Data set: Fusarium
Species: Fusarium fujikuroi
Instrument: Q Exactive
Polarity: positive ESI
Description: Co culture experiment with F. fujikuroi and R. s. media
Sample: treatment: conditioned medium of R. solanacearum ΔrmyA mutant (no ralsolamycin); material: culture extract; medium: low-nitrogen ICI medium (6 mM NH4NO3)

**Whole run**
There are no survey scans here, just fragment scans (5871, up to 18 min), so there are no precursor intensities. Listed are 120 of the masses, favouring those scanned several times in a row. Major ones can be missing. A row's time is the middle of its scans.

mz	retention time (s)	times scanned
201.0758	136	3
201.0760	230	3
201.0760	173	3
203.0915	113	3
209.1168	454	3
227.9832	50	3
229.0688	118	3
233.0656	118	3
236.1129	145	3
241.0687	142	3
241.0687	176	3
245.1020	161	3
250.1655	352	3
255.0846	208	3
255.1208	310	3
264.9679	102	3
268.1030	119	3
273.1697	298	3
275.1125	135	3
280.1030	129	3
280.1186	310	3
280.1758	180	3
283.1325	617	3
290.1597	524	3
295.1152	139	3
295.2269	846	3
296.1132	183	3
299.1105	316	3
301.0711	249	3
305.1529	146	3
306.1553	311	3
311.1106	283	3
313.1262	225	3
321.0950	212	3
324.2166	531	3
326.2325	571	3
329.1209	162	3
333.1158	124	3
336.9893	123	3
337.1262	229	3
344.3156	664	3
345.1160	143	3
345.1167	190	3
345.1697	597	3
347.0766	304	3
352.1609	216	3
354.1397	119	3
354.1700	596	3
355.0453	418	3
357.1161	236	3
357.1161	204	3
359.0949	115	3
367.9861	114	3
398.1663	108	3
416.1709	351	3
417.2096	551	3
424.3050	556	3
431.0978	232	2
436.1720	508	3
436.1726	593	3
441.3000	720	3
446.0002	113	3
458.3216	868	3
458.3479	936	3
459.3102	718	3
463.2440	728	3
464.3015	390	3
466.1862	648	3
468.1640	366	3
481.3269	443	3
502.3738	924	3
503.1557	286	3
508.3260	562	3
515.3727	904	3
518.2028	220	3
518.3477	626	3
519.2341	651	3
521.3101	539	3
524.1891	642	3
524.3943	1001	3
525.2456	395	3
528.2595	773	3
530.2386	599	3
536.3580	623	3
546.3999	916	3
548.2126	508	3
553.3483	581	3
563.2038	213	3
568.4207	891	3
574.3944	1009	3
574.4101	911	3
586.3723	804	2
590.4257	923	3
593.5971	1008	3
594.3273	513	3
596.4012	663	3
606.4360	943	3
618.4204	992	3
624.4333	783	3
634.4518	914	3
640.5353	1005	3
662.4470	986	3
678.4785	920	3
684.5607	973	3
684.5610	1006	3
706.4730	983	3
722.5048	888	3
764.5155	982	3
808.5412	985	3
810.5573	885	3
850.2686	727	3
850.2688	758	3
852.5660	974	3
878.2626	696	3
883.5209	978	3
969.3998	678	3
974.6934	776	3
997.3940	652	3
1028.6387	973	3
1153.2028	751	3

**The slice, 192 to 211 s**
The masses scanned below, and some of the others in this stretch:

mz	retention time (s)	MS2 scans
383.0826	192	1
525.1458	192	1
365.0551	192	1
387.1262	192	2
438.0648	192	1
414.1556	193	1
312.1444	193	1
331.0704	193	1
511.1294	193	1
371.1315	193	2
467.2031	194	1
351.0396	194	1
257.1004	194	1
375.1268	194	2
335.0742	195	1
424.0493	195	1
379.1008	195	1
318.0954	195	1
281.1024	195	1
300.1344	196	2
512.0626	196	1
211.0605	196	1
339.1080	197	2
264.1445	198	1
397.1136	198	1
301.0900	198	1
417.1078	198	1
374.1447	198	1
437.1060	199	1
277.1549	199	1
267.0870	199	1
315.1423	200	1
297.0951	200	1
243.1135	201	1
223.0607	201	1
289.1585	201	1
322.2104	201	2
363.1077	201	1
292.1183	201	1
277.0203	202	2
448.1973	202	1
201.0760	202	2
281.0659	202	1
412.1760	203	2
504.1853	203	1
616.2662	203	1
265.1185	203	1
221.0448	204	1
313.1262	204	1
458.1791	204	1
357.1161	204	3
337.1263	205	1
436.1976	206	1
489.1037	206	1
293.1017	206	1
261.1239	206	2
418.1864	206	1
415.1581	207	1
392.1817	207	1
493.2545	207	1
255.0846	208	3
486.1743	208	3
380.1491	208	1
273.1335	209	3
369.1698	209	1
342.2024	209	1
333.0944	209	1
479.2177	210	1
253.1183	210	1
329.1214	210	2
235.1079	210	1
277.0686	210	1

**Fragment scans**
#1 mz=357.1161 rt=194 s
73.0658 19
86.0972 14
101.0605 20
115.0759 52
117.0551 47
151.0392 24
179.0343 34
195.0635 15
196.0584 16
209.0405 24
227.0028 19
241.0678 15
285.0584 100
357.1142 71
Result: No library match. No formula scored well. Precursor loses C6H10O5 to 195.0635. By mass alone: 117.0551 C5H9O3+, 115.0759 C6H11O2+, 101.0605 C5H9O2+, 86.0972 C5H12N+, 73.0658 C4H9O+.

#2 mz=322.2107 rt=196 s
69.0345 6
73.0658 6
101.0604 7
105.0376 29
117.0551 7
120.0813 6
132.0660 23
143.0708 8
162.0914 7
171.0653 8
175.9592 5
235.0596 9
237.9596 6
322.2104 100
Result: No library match. No formula scored well. By mass alone: 143.0708 C7H11O3+, 132.0660 C5H10NO3+, 120.0813 C8H10N+, 117.0551 C5H9O3+, 101.0604 C5H9O2+, 73.0658 C4H9O+, 69.0345 C4H5O+. Often a marker: 120.0813 (phenylalanine immonium); isomers are possible.

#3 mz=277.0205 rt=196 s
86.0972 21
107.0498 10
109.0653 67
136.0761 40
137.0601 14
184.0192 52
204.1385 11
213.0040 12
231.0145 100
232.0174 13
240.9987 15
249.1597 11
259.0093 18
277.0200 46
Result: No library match. No formula scored well.

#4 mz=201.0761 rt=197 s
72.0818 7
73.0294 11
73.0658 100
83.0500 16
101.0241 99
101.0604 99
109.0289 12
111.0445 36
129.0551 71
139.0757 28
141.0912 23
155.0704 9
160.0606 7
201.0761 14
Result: Best ion formula, uncertain: C9H13O5+.
Assigned peaks: 73.0294 C3H5O2+ | 73.0658 C4H9O+ | 83.0500 C5H7O+ | 101.0241 C4H5O3+ | 101.0604 C5H9O2+ | 109.0289 C6H5O2+ loss of C3H8O3 | 111.0445 C6H7O2+ loss of C3H6O3 | 129.0551 C6H9O3+ loss of C3H4O2 | 139.0757 C8H11O2+ loss of CH2O3 | 155.0704 C8H11O3+ loss of CH2O2 | 201.0761 C9H13O5+ (precursor)

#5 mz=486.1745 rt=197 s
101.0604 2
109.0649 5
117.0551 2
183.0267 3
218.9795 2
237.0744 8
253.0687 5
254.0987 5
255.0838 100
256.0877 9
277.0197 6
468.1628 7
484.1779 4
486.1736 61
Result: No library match. Formula candidates: C23H29NNaO9+ 0.26.

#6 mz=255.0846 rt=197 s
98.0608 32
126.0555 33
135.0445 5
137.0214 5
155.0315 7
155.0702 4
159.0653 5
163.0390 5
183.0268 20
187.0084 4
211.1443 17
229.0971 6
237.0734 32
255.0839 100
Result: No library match. No formula scored well. By mass alone: 126.0555 C6H8NO2+, 98.0608 C5H8NO+.

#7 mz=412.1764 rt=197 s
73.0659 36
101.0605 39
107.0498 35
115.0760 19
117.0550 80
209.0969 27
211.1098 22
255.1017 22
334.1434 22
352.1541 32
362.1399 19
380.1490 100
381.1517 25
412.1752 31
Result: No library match. Formula candidates: C23H26NO6+ 0.40. Precursor loses C8H13NO5 to 209.0969. By mass alone: 117.0550 C5H9O3+, 115.0760 C6H11O2+, 107.0498 C7H7O+, 101.0605 C5H9O2+.

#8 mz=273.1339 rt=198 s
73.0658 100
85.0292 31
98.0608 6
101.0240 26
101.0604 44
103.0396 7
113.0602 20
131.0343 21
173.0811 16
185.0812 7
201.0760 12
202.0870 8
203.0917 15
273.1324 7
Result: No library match. Formula candidates: C13H21O6+ 0.67. Top candidate: [M+H]+ of C13H20O6. Assuming C13H21O6+: assigned ions: 203.0917 C9H15O5+, 201.0760 C9H13O5+, 185.0812 C9H13O4+, 173.0811 C8H13O4+, 131.0343 C5H7O4+, 113.0602 C6H9O2+, 103.0396 C4H7O3+, 101.0604 C5H9O2+, 101.0240 C4H5O3+, 85.0292 C4H5O2+, 73.0658 C4H9O+.

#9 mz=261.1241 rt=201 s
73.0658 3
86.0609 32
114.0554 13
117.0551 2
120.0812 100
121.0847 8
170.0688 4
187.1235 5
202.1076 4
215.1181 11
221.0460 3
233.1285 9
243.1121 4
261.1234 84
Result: The ion is C14H17N2O3+. Likely class: Carboxylic acids and derivatives.
Assigned peaks: 86.0609 C4H8NO+ | 114.0554 C5H8NO2+ | 120.0812 C8H10N+ | 187.1235 C12H15N2+ loss of C2H2O3 | 215.1181 C13H15N2O+ loss of CH2O2 | 233.1285 C13H17N2O2+ loss of CO | 261.1234 C14H17N2O3+ (precursor)

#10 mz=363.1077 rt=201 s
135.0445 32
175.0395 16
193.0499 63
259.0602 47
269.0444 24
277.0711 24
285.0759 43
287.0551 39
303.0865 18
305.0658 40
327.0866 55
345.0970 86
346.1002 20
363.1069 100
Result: The ion is C18H19O8+.
Assigned peaks: 135.0445 C8H7O2+ | 175.0395 C10H7O3+ | 193.0499 C10H9O4+ | 259.0602 C14H11O5+ | 269.0444 C15H9O5+ | 277.0711 C14H13O6+ loss of C4H6O2 | 285.0759 C16H13O5+ loss of C2H6O3 | 287.0551 C15H11O6+ loss of C3H8O2 | 303.0865 C16H15O6+ loss of C2H4O2 | 305.0658 C15H13O7+ loss of C3H6O | 327.0866 C18H15O6+ loss of 2 H2O | 345.0970 C18H17O7+ loss of H2O | 363.1069 C18H19O8+ (precursor)

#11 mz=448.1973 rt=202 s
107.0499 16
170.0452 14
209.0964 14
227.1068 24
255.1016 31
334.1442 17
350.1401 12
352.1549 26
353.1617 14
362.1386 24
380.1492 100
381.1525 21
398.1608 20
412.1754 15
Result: Probably not a sample metabolite as such: calcium adduct ion, CaC17H34N3O8+.

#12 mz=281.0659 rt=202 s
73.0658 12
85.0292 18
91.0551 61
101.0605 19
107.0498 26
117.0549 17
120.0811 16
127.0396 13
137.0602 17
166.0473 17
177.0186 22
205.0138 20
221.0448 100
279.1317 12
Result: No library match. Formula candidates: C13H13O7+ 0.89. Top candidate: [M+H]+ of C13H12O7. Assuming C13H13O7+: assigned ions: 221.0448 C11H9O5+, 177.0186 C9H5O4+, 137.0602 C8H9O2+, 127.0396 C6H7O3+, 117.0549 C5H9O3+, 107.0498 C7H7O+, 101.0605 C5H9O2+, 91.0551 C7H7+, 85.0292 C4H5O2+. Precursor loses C2H4O2 to 221.0448.

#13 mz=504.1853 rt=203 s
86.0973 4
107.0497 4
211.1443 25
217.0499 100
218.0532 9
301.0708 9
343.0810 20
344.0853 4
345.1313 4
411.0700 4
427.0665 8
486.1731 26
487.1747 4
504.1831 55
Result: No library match. Formula candidates: C17H34N3O12S+ 0.33.

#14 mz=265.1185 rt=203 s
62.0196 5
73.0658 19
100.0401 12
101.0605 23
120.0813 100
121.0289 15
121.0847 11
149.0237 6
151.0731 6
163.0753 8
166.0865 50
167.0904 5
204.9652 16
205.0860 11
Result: Best ion formula, uncertain: C13H17N2O4+. The call may need more than this one scan.
Assigned peaks: 73.0658 C4H9O+ | 100.0401 C4H6NO2+ | 101.0605 C5H9O2+ | 120.0813 C8H10N+ | 121.0289 C7H5O2+ | 149.0237 C8H5O3+ | 163.0753 C10H11O2+ | 166.0865 C9H12NO2+ loss of C4H5NO2 | 205.0860 C12H13O3+ loss of CH4N2O

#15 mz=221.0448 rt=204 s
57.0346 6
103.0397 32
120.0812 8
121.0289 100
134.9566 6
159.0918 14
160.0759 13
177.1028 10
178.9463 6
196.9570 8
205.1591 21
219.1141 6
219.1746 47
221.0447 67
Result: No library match. No formula scored well.

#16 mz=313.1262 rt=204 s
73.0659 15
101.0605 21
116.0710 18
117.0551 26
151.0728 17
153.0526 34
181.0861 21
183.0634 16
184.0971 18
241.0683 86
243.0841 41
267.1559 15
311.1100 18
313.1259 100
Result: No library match. No formula scored well. Precursor loses C6H10O5 to 151.0728. By mass alone: 117.0551 C5H9O3+, 116.0710 C5H10NO2+, 101.0605 C5H9O2+.

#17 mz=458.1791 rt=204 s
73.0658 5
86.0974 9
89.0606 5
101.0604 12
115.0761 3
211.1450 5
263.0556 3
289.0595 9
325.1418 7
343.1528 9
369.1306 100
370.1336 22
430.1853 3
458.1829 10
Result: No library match. No formula scored well. By mass alone: 101.0604 C5H9O2+, 86.0974 C5H12N+.

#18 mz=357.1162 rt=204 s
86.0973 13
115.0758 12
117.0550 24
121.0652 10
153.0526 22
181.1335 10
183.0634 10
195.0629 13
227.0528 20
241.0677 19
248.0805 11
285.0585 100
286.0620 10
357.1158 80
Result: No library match. No formula scored well. By mass alone: 121.0652 C8H9O+, 117.0550 C5H9O3+, 115.0758 C6H11O2+, 86.0973 C5H12N+.

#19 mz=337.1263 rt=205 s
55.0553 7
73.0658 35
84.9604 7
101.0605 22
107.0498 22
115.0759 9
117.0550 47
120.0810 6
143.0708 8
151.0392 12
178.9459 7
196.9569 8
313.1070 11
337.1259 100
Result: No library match. No formula scored well. By mass alone: 143.0708 C7H11O3+, 120.0810 C8H10N+, 117.0550 C5H9O3+, 115.0759 C6H11O2+, 107.0498 C7H7O+, 101.0605 C5H9O2+, 73.0658 C4H9O+.

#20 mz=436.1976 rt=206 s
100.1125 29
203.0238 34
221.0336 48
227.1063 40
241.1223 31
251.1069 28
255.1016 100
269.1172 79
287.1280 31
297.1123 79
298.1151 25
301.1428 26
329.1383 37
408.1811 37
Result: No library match. No formula scored well. By mass alone: 100.1125 C6H14N+.

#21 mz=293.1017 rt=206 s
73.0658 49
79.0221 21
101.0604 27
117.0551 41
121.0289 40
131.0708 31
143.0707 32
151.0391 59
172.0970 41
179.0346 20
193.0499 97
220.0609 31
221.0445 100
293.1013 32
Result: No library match. No formula scored well. By mass alone: 143.0707 C7H11O3+, 131.0708 C6H11O3+, 117.0551 C5H9O3+, 101.0604 C5H9O2+, 73.0658 C4H9O+.

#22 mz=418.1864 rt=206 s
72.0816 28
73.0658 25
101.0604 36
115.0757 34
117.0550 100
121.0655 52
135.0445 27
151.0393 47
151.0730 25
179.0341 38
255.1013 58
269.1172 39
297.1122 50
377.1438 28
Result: Best ion formula, uncertain: C22H28NO7+.
Assigned peaks: 72.0816 C4H10N+ | 73.0658 C4H9O+ | 101.0604 C5H9O2+ | 115.0757 C6H11O2+ | 117.0550 C5H9O3+ | 121.0655 C8H9O+ | 135.0445 C8H7O2+ | 151.0393 C8H7O3+ | 179.0341 C9H7O4+ | 255.1013 C16H15O3+ | 269.1172 C17H17O3+ | 297.1122 C18H17O4+

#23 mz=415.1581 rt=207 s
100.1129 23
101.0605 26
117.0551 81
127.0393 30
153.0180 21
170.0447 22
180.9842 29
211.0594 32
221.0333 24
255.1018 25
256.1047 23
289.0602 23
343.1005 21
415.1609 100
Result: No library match. No formula scored well. By mass alone: 117.0551 C5H9O3+, 101.0605 C5H9O2+, 100.1129 C6H14N+.

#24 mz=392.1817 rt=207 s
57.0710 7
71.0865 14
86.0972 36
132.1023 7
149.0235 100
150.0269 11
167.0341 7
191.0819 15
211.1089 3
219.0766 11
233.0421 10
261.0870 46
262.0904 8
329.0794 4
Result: C19H26N3O6+; most likely C19H25N3O6 as [M+H]+. No structure assigned.
Assigned peaks: 57.0710 C4H9+ | 71.0865 C5H11+ | 86.0972 C5H12N+ | 132.1023 C6H14NO2+ | 149.0235 C8H5O3+ | 167.0341 C8H7O4+ | 191.0819 C10H11N2O2+ | 219.0766 C11H11N2O3+ | 261.0870 C13H13N2O4+

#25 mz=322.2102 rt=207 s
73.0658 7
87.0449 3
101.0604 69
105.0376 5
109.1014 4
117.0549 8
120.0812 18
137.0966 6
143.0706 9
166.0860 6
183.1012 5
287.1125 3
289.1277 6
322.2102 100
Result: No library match. Formula candidates: C15H29N3NaO3+ 0.08. By mass alone: 137.0966 C9H13O+, 120.0812 C8H10N+, 117.0549 C5H9O3+, 109.1014 C8H13+, 101.0604 C5H9O2+, 73.0658 C4H9O+. Often a marker: 120.0812 (phenylalanine immonium); isomers are possible.

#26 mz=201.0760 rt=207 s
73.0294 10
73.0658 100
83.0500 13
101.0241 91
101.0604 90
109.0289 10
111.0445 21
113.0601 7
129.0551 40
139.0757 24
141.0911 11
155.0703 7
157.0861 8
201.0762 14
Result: Best ion formula, uncertain: C9H13O5+.
Assigned peaks: 73.0294 C3H5O2+ | 73.0658 C4H9O+ | 83.0500 C5H7O+ | 101.0241 C4H5O3+ | 101.0604 C5H9O2+ | 109.0289 C6H5O2+ loss of C3H8O3 | 111.0445 C6H7O2+ loss of C3H6O3 | 113.0601 C6H9O2+ loss of C3H4O3 | 129.0551 C6H9O3+ loss of C3H4O2 | 139.0757 C8H11O2+ loss of CH2O3 | 155.0703 C8H11O3+ loss of CH2O2 | 157.0861 C8H13O3+ loss of CO2 | 201.0762 C9H13O5+ (precursor)

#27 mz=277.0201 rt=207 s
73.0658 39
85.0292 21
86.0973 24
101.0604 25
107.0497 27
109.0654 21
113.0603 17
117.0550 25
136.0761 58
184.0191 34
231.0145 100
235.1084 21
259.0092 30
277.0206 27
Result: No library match. No formula scored well. Precursor loses CH2O2 to 231.0145. By mass alone: 85.0292 C4H5O2+, 73.0658 C4H9O+.

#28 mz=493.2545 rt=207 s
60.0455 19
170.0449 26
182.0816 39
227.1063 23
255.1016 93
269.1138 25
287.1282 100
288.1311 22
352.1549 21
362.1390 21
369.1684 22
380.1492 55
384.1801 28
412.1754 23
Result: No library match. Formula candidates: C25H37N2O8+ 0.38.

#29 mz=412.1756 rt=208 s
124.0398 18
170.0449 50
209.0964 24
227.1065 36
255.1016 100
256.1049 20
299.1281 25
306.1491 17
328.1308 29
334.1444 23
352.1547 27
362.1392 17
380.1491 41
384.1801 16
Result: Likely metal adduct ion.

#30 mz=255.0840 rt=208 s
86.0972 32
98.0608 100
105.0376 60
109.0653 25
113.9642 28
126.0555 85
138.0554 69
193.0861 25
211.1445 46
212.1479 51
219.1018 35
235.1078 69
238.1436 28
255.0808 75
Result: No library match. No formula scored well. By mass alone: 138.0554 C7H8NO2+, 126.0555 C6H8NO2+, 109.0653 C7H9O+, 98.0608 C5H8NO+.

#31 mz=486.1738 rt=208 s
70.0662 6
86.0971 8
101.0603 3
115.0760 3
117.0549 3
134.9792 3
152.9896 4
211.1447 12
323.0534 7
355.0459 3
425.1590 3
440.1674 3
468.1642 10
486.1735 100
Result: Best ion formula, uncertain: C23H29NNaO9+.
Assigned peaks: 70.0662 C4H8N+ | 86.0971 C5H12N+ | 101.0603 C5H9O2+ | 115.0760 C6H11O2+ | 117.0549 C5H9O3+ | 323.0534 C16H12NaO6+ | 425.1590 C22H26NaO7+ loss of CH3NO2 | 468.1642 C23H27NNaO8+ loss of H2O | 486.1735 C23H29NNaO9+ (precursor)

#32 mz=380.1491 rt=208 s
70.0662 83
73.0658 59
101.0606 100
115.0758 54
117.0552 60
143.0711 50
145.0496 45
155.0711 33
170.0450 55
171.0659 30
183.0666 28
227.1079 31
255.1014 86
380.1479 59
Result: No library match. No formula scored well. By mass alone: 155.0711 C8H11O3+, 143.0711 C7H11O3+, 117.0552 C5H9O3+, 115.0758 C6H11O2+, 101.0606 C5H9O2+, 73.0658 C4H9O+.

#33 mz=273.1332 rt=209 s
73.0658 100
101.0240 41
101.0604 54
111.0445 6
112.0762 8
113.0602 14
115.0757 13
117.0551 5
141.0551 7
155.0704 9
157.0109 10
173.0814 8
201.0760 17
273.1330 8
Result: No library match. Formula candidates: C13H21O6+ 0.84. Top candidate: [M+H]+ of C13H20O6. Assuming C13H21O6+: assigned product ions: 201.0760 C9H13O5+, 173.0814 C8H13O4+, 155.0704 C8H11O3+, 141.0551 C7H9O3+, 117.0551 C5H9O3+, 115.0757 C6H11O2+, 113.0602 C6H9O2+, 111.0445 C6H7O2+, 101.0604 C5H9O2+, 101.0240 C4H5O3+, 73.0658 C4H9O+.

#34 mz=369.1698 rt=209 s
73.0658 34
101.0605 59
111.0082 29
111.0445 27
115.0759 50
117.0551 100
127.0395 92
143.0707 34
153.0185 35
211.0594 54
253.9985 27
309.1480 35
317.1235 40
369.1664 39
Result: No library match. No formula scored well. By mass alone: 143.0707 C7H11O3+, 127.0395 C6H7O3+, 117.0551 C5H9O3+, 115.0759 C6H11O2+, 111.0445 C6H7O2+, 111.0082 C5H3O3+, 101.0605 C5H9O2+, 73.0658 C4H9O+.

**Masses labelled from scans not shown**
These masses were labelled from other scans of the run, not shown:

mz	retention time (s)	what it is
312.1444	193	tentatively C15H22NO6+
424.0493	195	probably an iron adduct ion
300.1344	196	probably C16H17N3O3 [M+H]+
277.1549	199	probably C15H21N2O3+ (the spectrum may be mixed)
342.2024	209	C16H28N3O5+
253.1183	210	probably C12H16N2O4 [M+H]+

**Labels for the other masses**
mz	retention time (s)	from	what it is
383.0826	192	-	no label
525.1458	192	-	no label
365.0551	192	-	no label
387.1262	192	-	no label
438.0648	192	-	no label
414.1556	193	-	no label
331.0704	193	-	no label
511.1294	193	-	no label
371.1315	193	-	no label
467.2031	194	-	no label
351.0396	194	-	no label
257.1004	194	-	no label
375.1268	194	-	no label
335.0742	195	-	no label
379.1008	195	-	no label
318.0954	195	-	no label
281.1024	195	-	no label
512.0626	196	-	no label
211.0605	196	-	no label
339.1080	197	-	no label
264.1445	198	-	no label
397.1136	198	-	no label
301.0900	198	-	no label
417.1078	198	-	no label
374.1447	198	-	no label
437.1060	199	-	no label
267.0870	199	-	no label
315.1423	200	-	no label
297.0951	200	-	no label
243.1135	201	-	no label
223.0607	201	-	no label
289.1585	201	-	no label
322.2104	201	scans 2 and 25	no label
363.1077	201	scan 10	C18H19O8+
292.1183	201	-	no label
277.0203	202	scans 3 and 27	no label
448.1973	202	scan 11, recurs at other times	probably a calcium adduct ion (perhaps background, or a peak's tail)
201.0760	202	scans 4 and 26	tentatively C9H13O5+
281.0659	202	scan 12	no label
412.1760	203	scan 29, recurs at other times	probably a metal adduct ion (perhaps background, or a peak's tail)
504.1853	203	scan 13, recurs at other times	no label (perhaps background, or a peak's tail)
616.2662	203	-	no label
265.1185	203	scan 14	tentatively C13H17N2O4+
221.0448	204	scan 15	no label
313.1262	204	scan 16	no label
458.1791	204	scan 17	no label
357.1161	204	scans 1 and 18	no label
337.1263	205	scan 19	no label
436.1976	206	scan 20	no label
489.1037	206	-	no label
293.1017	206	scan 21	no label
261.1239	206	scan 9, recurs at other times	C14H17N2O3+ (perhaps background, or a peak's tail)
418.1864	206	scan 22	tentatively C22H28NO7+
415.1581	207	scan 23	no label
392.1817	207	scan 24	probably C19H25N3O6 [M+H]+
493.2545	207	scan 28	no label
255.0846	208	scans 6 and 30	no label
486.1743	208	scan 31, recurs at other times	tentatively C23H29NNaO9+ (perhaps background, or a peak's tail)
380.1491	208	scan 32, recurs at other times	no label (perhaps background, or a peak's tail)
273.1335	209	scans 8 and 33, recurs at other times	no label (perhaps background, or a peak's tail)
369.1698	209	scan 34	no label
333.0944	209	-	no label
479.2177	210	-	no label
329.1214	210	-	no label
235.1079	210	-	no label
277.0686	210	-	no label